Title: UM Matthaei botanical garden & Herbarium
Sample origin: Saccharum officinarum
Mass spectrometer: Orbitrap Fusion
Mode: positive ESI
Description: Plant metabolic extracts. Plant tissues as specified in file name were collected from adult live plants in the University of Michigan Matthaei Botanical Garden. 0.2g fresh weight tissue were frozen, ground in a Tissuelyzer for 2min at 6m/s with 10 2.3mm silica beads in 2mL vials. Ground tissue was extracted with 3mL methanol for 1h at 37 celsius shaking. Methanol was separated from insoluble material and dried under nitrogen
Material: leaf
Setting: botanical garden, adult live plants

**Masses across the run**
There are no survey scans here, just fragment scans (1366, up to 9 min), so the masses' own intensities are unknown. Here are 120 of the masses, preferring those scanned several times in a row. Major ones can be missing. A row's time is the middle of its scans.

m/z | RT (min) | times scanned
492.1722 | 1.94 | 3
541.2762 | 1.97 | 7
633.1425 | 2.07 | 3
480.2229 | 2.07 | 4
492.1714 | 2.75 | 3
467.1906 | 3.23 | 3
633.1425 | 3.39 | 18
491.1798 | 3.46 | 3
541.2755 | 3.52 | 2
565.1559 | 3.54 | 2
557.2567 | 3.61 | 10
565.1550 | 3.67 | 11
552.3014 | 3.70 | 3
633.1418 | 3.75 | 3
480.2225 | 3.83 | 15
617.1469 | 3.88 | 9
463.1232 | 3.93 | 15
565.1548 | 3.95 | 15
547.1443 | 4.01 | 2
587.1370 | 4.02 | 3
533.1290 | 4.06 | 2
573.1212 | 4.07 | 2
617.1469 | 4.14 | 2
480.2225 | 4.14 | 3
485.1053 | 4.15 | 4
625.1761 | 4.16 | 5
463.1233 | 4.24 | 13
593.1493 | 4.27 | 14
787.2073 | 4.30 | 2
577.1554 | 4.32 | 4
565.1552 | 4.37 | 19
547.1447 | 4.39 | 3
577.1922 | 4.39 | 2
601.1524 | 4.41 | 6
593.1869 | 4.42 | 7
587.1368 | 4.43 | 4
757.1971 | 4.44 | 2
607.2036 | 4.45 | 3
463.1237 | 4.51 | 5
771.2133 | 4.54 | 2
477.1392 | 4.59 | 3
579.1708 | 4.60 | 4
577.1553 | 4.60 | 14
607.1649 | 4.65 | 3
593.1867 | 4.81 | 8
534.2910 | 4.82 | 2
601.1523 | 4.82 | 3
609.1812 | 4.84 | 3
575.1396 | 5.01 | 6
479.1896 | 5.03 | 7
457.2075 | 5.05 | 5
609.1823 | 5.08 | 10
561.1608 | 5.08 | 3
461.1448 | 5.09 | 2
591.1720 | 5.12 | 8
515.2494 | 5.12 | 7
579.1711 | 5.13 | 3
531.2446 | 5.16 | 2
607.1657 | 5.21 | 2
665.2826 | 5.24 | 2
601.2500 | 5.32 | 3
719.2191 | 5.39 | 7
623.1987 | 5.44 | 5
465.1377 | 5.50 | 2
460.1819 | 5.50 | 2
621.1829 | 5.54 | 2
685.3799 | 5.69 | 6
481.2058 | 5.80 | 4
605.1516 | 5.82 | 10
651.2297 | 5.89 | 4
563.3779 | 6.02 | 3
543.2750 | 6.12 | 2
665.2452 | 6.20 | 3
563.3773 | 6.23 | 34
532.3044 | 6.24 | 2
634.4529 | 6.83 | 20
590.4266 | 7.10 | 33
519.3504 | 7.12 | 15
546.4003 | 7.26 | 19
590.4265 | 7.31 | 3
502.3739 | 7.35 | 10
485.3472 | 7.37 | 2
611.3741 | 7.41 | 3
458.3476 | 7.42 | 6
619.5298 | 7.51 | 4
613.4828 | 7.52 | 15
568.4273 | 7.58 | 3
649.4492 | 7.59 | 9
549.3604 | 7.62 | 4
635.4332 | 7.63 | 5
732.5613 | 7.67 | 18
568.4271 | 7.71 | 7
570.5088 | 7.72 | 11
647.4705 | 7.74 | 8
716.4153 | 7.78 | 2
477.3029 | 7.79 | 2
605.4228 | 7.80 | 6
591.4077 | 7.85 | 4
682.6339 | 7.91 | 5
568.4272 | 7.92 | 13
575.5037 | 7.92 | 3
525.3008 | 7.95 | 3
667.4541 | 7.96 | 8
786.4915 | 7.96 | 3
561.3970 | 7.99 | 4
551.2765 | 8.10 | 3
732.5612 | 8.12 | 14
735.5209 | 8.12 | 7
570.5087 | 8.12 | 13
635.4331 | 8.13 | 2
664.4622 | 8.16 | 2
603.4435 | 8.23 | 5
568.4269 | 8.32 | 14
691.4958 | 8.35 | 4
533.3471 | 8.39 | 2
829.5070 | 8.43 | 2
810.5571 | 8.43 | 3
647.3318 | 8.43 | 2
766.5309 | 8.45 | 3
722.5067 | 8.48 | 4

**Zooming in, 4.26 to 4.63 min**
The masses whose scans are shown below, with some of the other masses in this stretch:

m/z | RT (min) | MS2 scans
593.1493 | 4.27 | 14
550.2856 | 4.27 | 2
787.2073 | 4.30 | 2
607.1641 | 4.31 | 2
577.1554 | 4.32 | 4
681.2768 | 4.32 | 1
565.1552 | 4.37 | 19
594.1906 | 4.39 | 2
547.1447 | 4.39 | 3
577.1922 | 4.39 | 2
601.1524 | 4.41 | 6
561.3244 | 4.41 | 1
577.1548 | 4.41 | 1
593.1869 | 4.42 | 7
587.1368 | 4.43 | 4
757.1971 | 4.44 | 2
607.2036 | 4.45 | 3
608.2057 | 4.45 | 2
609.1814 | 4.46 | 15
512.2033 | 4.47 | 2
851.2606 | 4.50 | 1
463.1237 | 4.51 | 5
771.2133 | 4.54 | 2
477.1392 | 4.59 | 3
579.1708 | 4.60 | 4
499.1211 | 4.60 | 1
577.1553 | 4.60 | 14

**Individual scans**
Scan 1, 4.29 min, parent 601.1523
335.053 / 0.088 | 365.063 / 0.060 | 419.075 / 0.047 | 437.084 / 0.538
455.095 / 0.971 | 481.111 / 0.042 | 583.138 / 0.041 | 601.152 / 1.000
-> Ion C27H30NaO14+, likely [M+Na]+ of C27H30O14; structure open. Likely class: Flavonoids.
Structure candidates for C27H30O14 [M+Na]+, most likely first:
Isovitexin 7-O-rhamnoside, CC1OC(Oc2cc3oc(-c4ccc(O)cc4)cc(=O)c3c(O)c2C2OC(CO)C(O)C(O)C2O)C(O)C(O)C1O: 6%
isovitexin 2''-O-rhamnoside, CC1OC(OC2C(c3c(O)cc4oc(-c5ccc(O)cc5)cc(=O)c4c3O)OC(CO)C(O)C2O)C(O)C(O)C1O: 4%
not listed: 90%
Peak assignments:
m/z 335.053 C17H12NaO6+
m/z 365.063 C18H14NaO7+
m/z 419.075 C21H16NaO8+
m/z 437.084 C21H18NaO9+
m/z 455.095 C21H20NaO10+
m/z 481.111 C23H22NaO10+
m/z 601.152 precursor

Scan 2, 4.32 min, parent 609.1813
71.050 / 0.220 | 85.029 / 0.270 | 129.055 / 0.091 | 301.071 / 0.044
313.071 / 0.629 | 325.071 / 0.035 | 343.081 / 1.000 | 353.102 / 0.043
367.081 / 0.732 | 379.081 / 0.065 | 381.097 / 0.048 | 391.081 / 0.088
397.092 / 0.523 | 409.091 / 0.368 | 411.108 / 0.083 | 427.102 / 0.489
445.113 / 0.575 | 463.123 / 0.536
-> [M+H]+ of C28H32O15; a weak lead is COc1cc(-c2cc(=O)c3c(O)c(C4OC(CO)C(O)C(O)C4OC4OC(C)C(O)C(O)C4O)c(O)cc3o2)ccc1O or something close to it. Likely class: Flavonoids.
Structure candidates for C28H32O15 [M+H]+, most likely first:
COc1cc(-c2cc(=O)c3c(O)c(C4OC(CO)C(O)C(O)C4OC4OC(C)C(O)C(O)C4O)c(O)cc3o2)ccc1O: 8%
COc1ccc(-c2cc(=O)c3c(O)c(C4OC(CO)C(O)C(O)C4OC4OC(C)C(O)C(O)C4O)c(O)cc3o2)cc1O (in silico): 5%
COc1cc2oc(-c3ccc(O)c(O)c3)cc(=O)c2c(O)c1C1OC(CO)C(O)C(O)C1OC1OC(C)C(O)C(O)C1O: 3%
not listed: 84%
Peak assignments:
m/z 71.050 C4H7O+
m/z 85.029 C4H5O2+
m/z 129.055 C6H9O3+
m/z 301.071 C16H13O6+
m/z 313.071 C17H13O6+
m/z 343.081 C18H15O7+
m/z 353.102 C20H17O6+
m/z 367.081 C20H15O7+
m/z 381.097 C21H17O7+
m/z 397.092 C21H17O8+
m/z 411.108 C22H19O8+
m/z 427.102 C22H19O9+
m/z 445.113 C22H21O10+
m/z 463.123 C22H23O11+

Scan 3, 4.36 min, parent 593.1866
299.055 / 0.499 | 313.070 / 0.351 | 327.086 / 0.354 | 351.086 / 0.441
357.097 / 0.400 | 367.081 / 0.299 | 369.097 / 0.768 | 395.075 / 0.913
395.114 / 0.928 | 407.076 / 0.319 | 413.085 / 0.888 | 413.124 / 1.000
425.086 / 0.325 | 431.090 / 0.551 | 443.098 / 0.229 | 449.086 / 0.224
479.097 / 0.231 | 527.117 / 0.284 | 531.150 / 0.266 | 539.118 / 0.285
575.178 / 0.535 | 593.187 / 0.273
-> [M+H]+ of C28H32O14; a weak lead is COc1cc(-c2cc(=O)c3c(O)c(C4CC(O)C(O)C(C)O4)c(OC4OC(CO)C(O)C(O)C4O)cc3o2)ccc1O or something close to it. Likely class: Flavonoids.
Peak assignments:
m/z 299.055 C16H11O6+
m/z 313.070 C17H13O6+
m/z 327.086 C18H15O6+
m/z 351.086 C20H15O6+
m/z 357.097 C19H17O7+
m/z 367.081 C20H15O7+
m/z 369.097 C20H17O7+
m/z 395.114 C22H19O7+
m/z 413.085 C21H17O9+
m/z 413.124 C22H21O8+
m/z 443.098 C22H19O10+
m/z 479.097 C25H19O10+
m/z 527.117 C26H23O12+
m/z 531.150 C26H27O12+
m/z 575.178 C28H31O13+
m/z 593.187 precursor

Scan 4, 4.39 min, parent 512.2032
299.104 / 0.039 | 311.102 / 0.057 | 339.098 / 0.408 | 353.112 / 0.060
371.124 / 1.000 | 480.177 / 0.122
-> Best ion formula, uncertain: C23H34N3O8S+. This scan alone may not settle the call.

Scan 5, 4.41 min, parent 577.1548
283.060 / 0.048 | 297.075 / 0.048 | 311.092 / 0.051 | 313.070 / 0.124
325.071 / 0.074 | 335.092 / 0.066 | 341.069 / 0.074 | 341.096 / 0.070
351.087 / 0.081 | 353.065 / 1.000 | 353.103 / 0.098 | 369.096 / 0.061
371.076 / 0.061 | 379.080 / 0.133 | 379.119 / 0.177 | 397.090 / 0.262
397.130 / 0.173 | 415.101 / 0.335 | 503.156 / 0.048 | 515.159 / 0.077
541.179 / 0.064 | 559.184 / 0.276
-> Ion C27H29O14+, likely [M+H]+ of C27H28O14; structure open. Likely class: Flavonoids.
Peak assignments:
m/z 283.060 C16H11O5+
m/z 297.075 C17H13O5+
m/z 311.092 C18H15O5+
m/z 313.070 C17H13O6+
m/z 325.071 C18H13O6+
m/z 335.092 C20H15O5+
m/z 351.087 C20H15O6+
m/z 353.065 C19H13O7+
m/z 353.103 C20H17O6+
m/z 369.096 C20H17O7+
m/z 371.076 C19H15O8+
m/z 379.080 C21H15O7+
m/z 379.119 C22H19O6+
m/z 397.090 C21H17O8+
m/z 397.130 C22H21O7+
m/z 503.156 C25H27O11+

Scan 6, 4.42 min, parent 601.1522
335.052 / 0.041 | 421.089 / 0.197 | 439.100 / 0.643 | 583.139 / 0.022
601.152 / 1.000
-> Ion C27H30NaO14+, likely [M+Na]+ of C27H30O14; structure open. Likely class: Flavonoids.
Peak assignments:
m/z 335.052 C17H12NaO6+
m/z 421.089 C21H18NaO8+
m/z 439.100 C21H20NaO9+
m/z 601.152 precursor

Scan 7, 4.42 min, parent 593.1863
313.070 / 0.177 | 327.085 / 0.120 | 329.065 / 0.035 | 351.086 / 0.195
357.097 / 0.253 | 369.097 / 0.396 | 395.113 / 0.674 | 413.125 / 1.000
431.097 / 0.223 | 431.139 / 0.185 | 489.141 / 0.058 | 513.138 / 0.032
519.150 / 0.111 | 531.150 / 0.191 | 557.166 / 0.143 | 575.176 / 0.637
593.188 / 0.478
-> Composition C28H33O14+; not identified further. Likely class: Flavonoids.
Peak assignments:
m/z 313.070 C17H13O6+
m/z 327.085 C18H15O6+
m/z 351.086 C20H15O6+
m/z 357.097 C19H17O7+
m/z 369.097 C20H17O7+
m/z 395.113 C22H19O7+
m/z 413.125 C22H21O8+
m/z 431.097 C21H19O10+
m/z 489.141 C24H25O11+
m/z 519.150 C25H27O12+
m/z 531.150 C26H27O12+
m/z 557.166 C28H29O12+
m/z 575.176 C28H31O13+
m/z 593.188 precursor

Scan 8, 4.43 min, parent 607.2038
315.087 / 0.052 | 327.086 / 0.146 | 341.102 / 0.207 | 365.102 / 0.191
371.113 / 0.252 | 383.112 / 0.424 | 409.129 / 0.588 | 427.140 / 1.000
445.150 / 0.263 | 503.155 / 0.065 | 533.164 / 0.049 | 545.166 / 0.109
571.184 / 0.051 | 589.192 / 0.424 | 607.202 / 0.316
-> Ion C29H35O14+, likely [M+H]+ of C29H34O14; structure open. Likely class: Flavonoids.
Peak assignments:
m/z 315.087 C17H15O6+
m/z 327.086 C18H15O6+
m/z 341.102 C19H17O6+
m/z 365.102 C21H17O6+
m/z 371.113 C20H19O7+
m/z 383.112 C21H19O7+
m/z 409.129 C23H21O7+
m/z 427.140 C23H23O8+
m/z 445.150 C23H25O9+
m/z 503.155 C25H27O11+
m/z 533.164 C26H29O12+
m/z 545.166 C27H29O12+
m/z 571.184 C29H31O12+
m/z 589.192 C29H33O13+
m/z 607.202 precursor

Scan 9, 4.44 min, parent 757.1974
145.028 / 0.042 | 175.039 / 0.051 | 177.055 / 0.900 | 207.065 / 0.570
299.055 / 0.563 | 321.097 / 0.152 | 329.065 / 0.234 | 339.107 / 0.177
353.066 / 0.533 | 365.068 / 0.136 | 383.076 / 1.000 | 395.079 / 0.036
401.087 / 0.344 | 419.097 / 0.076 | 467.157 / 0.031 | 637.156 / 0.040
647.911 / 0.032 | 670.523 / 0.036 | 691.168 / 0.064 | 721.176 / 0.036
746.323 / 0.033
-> Ion C36H37O18+, likely [M+H]+ of C36H36O18; structure open. Likely class: Flavonoids.
Peak assignments:
m/z 145.028 C9H5O2+
m/z 175.039 C10H7O3+
m/z 177.055 C10H9O3+
m/z 207.065 C11H11O4+
m/z 299.055 C16H11O6+
m/z 321.097 C16H17O7+
m/z 329.065 C17H13O7+
m/z 339.107 C16H19O8+
m/z 353.066 C19H13O7+
m/z 383.076 C20H15O8+
m/z 401.087 C20H17O9+
m/z 419.097 C20H19O10+
m/z 637.156 C32H29O14+
m/z 691.168 C35H31O15+

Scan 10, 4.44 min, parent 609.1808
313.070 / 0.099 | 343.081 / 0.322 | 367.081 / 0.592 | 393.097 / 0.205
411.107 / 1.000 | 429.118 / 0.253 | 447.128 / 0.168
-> Ion C28H33O15+, likely [M+H]+ of C28H32O15; structure open. Likely class: Flavonoids.
Peak assignments:
m/z 313.070 C17H13O6+
m/z 343.081 C18H15O7+
m/z 367.081 C20H15O7+
m/z 411.107 C22H19O8+
m/z 429.118 C22H21O9+
m/z 447.128 C22H23O10+

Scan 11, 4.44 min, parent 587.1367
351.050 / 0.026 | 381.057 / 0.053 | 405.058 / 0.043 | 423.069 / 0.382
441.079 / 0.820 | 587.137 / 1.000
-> [M+Na]+ of C26H28O14; a weak lead is 6-C-[2-O-rhamnopyranosyl-(1''->2')]-xylopyranosylluteolin, CC1OC(OC2C(c3c(O)cc4oc(-c5ccc(O)c(O)c5)cc(=O)c4c3O)OCC(O)C2O)C(O)C(O)C1O or something close to it. Likely class: Flavonoids.
Peak assignments:
m/z 381.057 C18H14NaO8+
m/z 405.058 C20H14NaO8+
m/z 423.069 C20H16NaO9+
m/z 441.079 C20H18NaO10+
m/z 587.137 precursor

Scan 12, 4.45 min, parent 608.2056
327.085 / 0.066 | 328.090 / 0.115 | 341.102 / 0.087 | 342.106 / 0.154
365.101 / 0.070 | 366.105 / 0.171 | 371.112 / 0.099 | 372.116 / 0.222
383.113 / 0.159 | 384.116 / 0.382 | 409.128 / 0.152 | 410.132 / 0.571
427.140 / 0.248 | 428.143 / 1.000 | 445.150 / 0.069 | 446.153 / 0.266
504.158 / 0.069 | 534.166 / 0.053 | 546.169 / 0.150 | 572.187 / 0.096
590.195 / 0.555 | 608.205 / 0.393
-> Composition C29H35O14+; not identified further. The selected precursor is its M+1 isotope peak.

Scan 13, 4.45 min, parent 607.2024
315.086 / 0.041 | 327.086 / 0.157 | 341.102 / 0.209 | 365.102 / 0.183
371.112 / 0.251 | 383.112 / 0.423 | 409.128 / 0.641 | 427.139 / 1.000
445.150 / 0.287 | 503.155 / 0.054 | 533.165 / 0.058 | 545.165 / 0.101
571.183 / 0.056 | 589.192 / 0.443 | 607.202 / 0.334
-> Ion C29H35O14+, likely [M+H]+ of C29H34O14; structure open. Likely class: Flavonoids.
Peak assignments:
m/z 315.086 C17H15O6+
m/z 327.086 C18H15O6+
m/z 341.102 C19H17O6+
m/z 365.102 C21H17O6+
m/z 371.112 C20H19O7+
m/z 383.112 C21H19O7+
m/z 409.128 C23H21O7+
m/z 427.139 C23H23O8+
m/z 445.150 C23H25O9+
m/z 503.155 C25H27O11+
m/z 533.165 C26H29O12+
m/z 545.165 C27H29O12+
m/z 571.183 C29H31O12+
m/z 589.192 C29H33O13+
m/z 607.202 precursor

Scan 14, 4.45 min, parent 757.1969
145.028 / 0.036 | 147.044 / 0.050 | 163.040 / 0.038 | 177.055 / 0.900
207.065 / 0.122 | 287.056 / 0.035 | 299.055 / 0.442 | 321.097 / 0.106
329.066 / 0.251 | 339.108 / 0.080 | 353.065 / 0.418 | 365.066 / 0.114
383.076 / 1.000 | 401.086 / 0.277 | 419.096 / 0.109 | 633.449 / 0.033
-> Ion C36H37O18+, likely [M+H]+ of C36H36O18; structure open. Likely class: Flavonoids.
Peak assignments:
m/z 147.044 C9H7O2+
m/z 177.055 C10H9O3+
m/z 207.065 C11H11O4+
m/z 299.055 C16H11O6+
m/z 321.097 C16H17O7+
m/z 329.066 C17H13O7+
m/z 339.108 C16H19O8+
m/z 353.065 C19H13O7+
m/z 365.066 C20H13O7+
m/z 383.076 C20H15O8+
m/z 401.086 C20H17O9+
m/z 419.096 C20H19O10+

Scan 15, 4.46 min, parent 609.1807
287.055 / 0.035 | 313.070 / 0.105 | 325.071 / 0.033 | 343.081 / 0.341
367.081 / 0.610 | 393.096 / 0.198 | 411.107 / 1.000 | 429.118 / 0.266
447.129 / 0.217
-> Ion C28H33O15+, likely [M+H]+ of C28H32O15; structure open. Likely class: Flavonoids.
Peak assignments:
m/z 313.070 C17H13O6+
m/z 343.081 C18H15O7+
m/z 367.081 C20H15O7+
m/z 411.107 C22H19O8+
m/z 429.118 C22H21O9+
m/z 447.129 C22H23O10+

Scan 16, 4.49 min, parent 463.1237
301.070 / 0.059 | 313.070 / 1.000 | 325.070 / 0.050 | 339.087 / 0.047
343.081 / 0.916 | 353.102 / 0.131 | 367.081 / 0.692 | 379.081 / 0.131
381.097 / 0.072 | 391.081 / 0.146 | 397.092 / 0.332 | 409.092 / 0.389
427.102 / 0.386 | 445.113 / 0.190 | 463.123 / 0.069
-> Composition C22H23O11+; not identified further. Likely class: Flavonoids.
Peak assignments:
m/z 301.070 C16H13O6+
m/z 313.070 C17H13O6+
m/z 325.070 C18H13O6+
m/z 339.087 C19H15O6+
m/z 343.081 C18H15O7+
m/z 353.102 C20H17O6+
m/z 367.081 C20H15O7+
m/z 379.081 C21H15O7+
m/z 381.097 C21H17O7+
m/z 391.081 C22H15O7+
m/z 397.092 C21H17O8+
m/z 409.092 C22H17O8+
m/z 427.102 C22H19O9+
m/z 445.113 C22H21O10+
m/z 463.123 precursor

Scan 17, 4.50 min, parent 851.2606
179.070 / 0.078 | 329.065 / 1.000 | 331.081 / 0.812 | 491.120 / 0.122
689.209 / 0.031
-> Ion C39H47O21+, likely [M+H]+ of C39H46O21; structure open. Likely class: Flavonoids.
Peak assignments:
m/z 179.070 C10H11O3+
m/z 329.065 C17H13O7+
m/z 331.081 C17H15O7+
m/z 491.120 C23H23O12+

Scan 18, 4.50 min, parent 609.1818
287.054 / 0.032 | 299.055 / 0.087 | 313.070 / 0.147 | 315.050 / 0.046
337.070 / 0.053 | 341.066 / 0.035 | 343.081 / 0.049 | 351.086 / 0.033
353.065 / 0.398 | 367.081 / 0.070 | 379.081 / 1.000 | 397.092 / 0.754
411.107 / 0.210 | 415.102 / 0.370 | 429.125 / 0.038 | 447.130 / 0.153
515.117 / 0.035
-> Ion C28H33O15+, likely [M+H]+ of C28H32O15; structure open.
Peak assignments:
m/z 299.055 C16H11O6+
m/z 313.070 C17H13O6+
m/z 315.050 C16H11O7+
m/z 337.070 C19H13O6+
m/z 343.081 C18H15O7+
m/z 353.065 C19H13O7+
m/z 367.081 C20H15O7+
m/z 397.092 C21H17O8+
m/z 411.107 C22H19O8+
m/z 415.102 C21H19O9+
m/z 447.130 C22H23O10+

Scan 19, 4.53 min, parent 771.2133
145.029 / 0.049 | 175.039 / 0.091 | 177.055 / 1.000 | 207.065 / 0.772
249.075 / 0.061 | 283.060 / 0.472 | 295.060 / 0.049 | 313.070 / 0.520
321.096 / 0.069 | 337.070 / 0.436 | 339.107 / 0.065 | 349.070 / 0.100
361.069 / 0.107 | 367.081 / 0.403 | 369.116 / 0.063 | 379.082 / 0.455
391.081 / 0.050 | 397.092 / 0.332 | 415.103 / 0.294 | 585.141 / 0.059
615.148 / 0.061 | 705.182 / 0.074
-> Composition C37H39O18+; not identified further. Likely class: Flavonoids. This scan alone may not settle the call.
Peak assignments:
m/z 145.029 C9H5O2+
m/z 175.039 C10H7O3+
m/z 177.055 C10H9O3+
m/z 207.065 C11H11O4+
m/z 249.075 C13H13O5+
m/z 283.060 C16H11O5+
m/z 295.060 C17H11O5+
m/z 313.070 C17H13O6+
m/z 321.096 C16H17O7+
m/z 337.070 C19H13O6+
m/z 339.107 C16H19O8+
m/z 349.070 C20H13O6+
m/z 361.069 C21H13O6+
m/z 367.081 C20H15O7+
m/z 379.082 C21H15O7+
m/z 391.081 C22H15O7+
m/z 397.092 C21H17O8+
m/z 415.103 C21H19O9+
m/z 705.182 C36H33O15+

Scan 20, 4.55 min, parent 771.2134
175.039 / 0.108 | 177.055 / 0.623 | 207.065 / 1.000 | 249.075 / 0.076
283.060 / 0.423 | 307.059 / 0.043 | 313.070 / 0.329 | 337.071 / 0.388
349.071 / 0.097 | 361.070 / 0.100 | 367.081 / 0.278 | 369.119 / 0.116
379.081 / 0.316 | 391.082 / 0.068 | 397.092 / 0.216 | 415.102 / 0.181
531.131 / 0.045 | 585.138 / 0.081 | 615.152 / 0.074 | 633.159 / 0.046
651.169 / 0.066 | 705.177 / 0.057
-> Composition C37H39O18+; not identified further. Likely class: Flavonoids.
Peak assignments:
m/z 175.039 C10H7O3+
m/z 177.055 C10H9O3+
m/z 207.065 C11H11O4+
m/z 283.060 C16H11O5+
m/z 307.059 C18H11O5+
m/z 313.070 C17H13O6+
m/z 337.071 C19H13O6+
m/z 349.071 C20H13O6+
m/z 361.070 C21H13O6+
m/z 367.081 C20H15O7+
m/z 369.119 C17H21O9+
m/z 379.081 C21H15O7+
m/z 391.082 C22H15O7+
m/z 397.092 C21H17O8+
m/z 415.102 C21H19O9+
m/z 531.131 C29H23O10+
m/z 633.159 C33H29O13+
m/z 651.169 C33H31O14+

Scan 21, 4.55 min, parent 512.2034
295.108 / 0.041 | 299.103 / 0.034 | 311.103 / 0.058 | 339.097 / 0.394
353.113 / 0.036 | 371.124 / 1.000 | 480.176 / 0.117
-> Best ion formula, uncertain: C23H34N3O8S+. This scan alone may not settle the call.

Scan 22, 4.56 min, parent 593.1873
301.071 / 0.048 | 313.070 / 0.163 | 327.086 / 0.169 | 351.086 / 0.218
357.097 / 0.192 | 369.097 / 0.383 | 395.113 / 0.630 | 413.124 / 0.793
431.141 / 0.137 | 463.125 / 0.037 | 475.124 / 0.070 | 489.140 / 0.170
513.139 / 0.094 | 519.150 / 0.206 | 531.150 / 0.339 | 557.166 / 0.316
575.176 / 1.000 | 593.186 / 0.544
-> [M+H]+ of C28H32O14; a weak lead is COc1ccc(-c2cc(=O)c3c(O)c(C4CC(O)C(O)C(C)O4)c(OC4OC(CO)C(O)C(O)C4O)cc3o2)cc1O or something close to it. Likely class: Flavonoids.
Peak assignments:
m/z 301.071 C16H13O6+
m/z 313.070 C17H13O6+
m/z 327.086 C18H15O6+
m/z 351.086 C20H15O6+
m/z 357.097 C19H17O7+
m/z 369.097 C20H17O7+
m/z 395.113 C22H19O7+
m/z 413.124 C22H21O8+
m/z 475.124 C23H23O11+
m/z 489.140 C24H25O11+
m/z 513.139 C26H25O11+
m/z 519.150 C25H27O12+
m/z 531.150 C26H27O12+
m/z 557.166 C28H29O12+
m/z 575.176 C28H31O13+
m/z 593.186 precursor

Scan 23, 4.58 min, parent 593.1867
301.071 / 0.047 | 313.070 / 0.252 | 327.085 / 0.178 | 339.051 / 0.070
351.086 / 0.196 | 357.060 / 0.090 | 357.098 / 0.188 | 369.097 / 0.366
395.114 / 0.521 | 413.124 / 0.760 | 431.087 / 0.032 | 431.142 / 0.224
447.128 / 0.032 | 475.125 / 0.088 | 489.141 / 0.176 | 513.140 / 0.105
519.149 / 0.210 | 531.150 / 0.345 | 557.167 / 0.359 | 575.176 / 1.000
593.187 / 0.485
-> [M+H]+ of C28H32O14; a weak lead is COc1ccc(-c2cc(=O)c3c(O)c(C4CC(O)C(O)C(C)O4)c(OC4OC(CO)C(O)C(O)C4O)cc3o2)cc1O or something close to it. Likely class: Flavonoids.
Peak assignments:
m/z 301.071 C16H13O6+
m/z 313.070 C17H13O6+
m/z 327.085 C18H15O6+
m/z 339.051 C18H11O7+
m/z 351.086 C20H15O6+
m/z 357.060 C18H13O8+
m/z 357.098 C19H17O7+
m/z 369.097 C20H17O7+
m/z 395.114 C22H19O7+
m/z 413.124 C22H21O8+
m/z 475.125 C23H23O11+
m/z 489.141 C24H25O11+
m/z 513.140 C26H25O11+
m/z 519.149 C25H27O12+
m/z 531.150 C26H27O12+
m/z 557.167 C28H29O12+
m/z 575.176 C28H31O13+
m/z 593.187 precursor

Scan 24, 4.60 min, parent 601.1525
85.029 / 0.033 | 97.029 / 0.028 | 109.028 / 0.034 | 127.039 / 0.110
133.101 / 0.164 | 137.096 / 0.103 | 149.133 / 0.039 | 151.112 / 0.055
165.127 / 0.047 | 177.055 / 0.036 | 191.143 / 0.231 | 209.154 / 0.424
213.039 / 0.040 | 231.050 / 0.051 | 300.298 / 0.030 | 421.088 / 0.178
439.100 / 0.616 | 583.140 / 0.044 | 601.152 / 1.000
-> Best ion formula, uncertain: C27H30NaO14+. This scan alone may not settle the call.
Structure candidates for C27H30O14 [M+Na]+, most likely first:
CC1OC(OCC2OC(Oc3c(-c4ccccc4)oc4cc(O)cc(O)c4c3=O)C(O)C(O)C2O)C(O)C(O)C1O: 8%
CC1OC(OCC2OC(Oc3cc(O)c4c(=O)c(O)c(-c5ccccc5)oc4c3)C(O)C(O)C2O)C(O)C(O)C1O: 6%
CC1OC(OC2C(Oc3ccc(-c4coc5cc(O)cc(O)c5c4=O)cc3)OC(CO)C(O)C2O)C(O)C(O)C1O: 3%
not listed: 83%
Peak assignments:
m/z 85.029 C4H5O2+
m/z 97.029 C5H5O2+
m/z 109.028 C6H5O2+
m/z 127.039 C6H7O3+
m/z 133.101 C10H13+
m/z 137.096 C9H13O+
m/z 149.133 C11H17+
m/z 151.112 C10H15O+
m/z 165.127 C11H17O+
m/z 177.055 C10H9O3+
m/z 191.143 C13H19O+
m/z 209.154 C13H21O2+
m/z 213.039 C9H9O6+
m/z 231.050 C9H11O7+
m/z 421.088 C21H18NaO8+
m/z 439.100 C21H20NaO9+
m/z 583.140 C27H28NaO13+
m/z 601.152 precursor

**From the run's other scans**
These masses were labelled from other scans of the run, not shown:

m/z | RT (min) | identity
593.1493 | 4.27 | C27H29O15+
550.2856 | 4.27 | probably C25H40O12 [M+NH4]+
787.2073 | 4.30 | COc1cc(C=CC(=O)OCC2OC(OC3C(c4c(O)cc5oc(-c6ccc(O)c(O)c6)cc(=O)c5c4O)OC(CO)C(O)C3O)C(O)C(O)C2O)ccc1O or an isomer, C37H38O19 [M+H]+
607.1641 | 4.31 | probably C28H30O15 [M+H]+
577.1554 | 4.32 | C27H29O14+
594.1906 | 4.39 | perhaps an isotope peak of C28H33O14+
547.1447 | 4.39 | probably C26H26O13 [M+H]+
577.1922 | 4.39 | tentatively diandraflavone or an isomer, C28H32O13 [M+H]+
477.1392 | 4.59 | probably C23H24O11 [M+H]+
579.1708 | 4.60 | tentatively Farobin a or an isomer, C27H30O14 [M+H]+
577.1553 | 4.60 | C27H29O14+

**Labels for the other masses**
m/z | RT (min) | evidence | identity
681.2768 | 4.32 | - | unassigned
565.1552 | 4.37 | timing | probably [M+H]+ of the molecule that gives 587.1368 (C26H28O14)
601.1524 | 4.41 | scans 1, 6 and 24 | probably C27H30O14 [M+Na]+
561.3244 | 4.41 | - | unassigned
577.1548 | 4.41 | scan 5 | probably C27H28O14 [M+H]+
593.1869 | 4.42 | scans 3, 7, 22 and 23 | tentatively COc1cc(-c2cc(=O)c3c(O)c(C4CC(O)C(O)C(C)O4)c(OC4OC(CO)C(O)C(O)C4O)cc3o2)ccc1O or an isomer, C28H32O14 [M+H]+
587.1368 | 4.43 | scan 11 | tentatively 6-C-[2-O-rhamnopyranosyl-(1''->2')]-xylopyranosylluteolin or an isomer, C26H28O14 [M+Na]+
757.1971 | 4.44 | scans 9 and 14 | probably C36H36O18 [M+H]+
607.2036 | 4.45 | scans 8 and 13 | probably C29H34O14 [M+H]+
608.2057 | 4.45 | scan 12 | perhaps an isotope peak of C29H35O14+
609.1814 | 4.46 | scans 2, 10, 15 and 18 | tentatively COc1cc(-c2cc(=O)c3c(O)c(C4OC(CO)C(O)C(O)C4OC4OC(C)C(O)C(O)C4O)c(O)cc3o2)ccc1O or an isomer, C28H32O15 [M+H]+
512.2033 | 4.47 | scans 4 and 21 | tentatively C23H34N3O8S+
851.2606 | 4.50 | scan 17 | probably C39H46O21 [M+H]+
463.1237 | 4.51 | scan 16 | C22H23O11+
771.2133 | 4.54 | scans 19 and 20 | probably C37H39O18+
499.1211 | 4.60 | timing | probably [M+Na]+ of the molecule that gives 477.1392 (C23H24O11)

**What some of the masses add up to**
- At 4.43 min, 2 masses probably come from one molecule, tentatively 6-C-[2-O-rhamnopyranosyl-(1''->2')]-xylopyranosylluteolin or an isomer (C26H28O14): 587.1368 [M+Na]+ and 565.1552 [M+H]+.
- At 4.59 min, 2 masses probably come from one molecule, C23H24O11: 477.1392 [M+H]+ and 499.1211 [M+Na]+.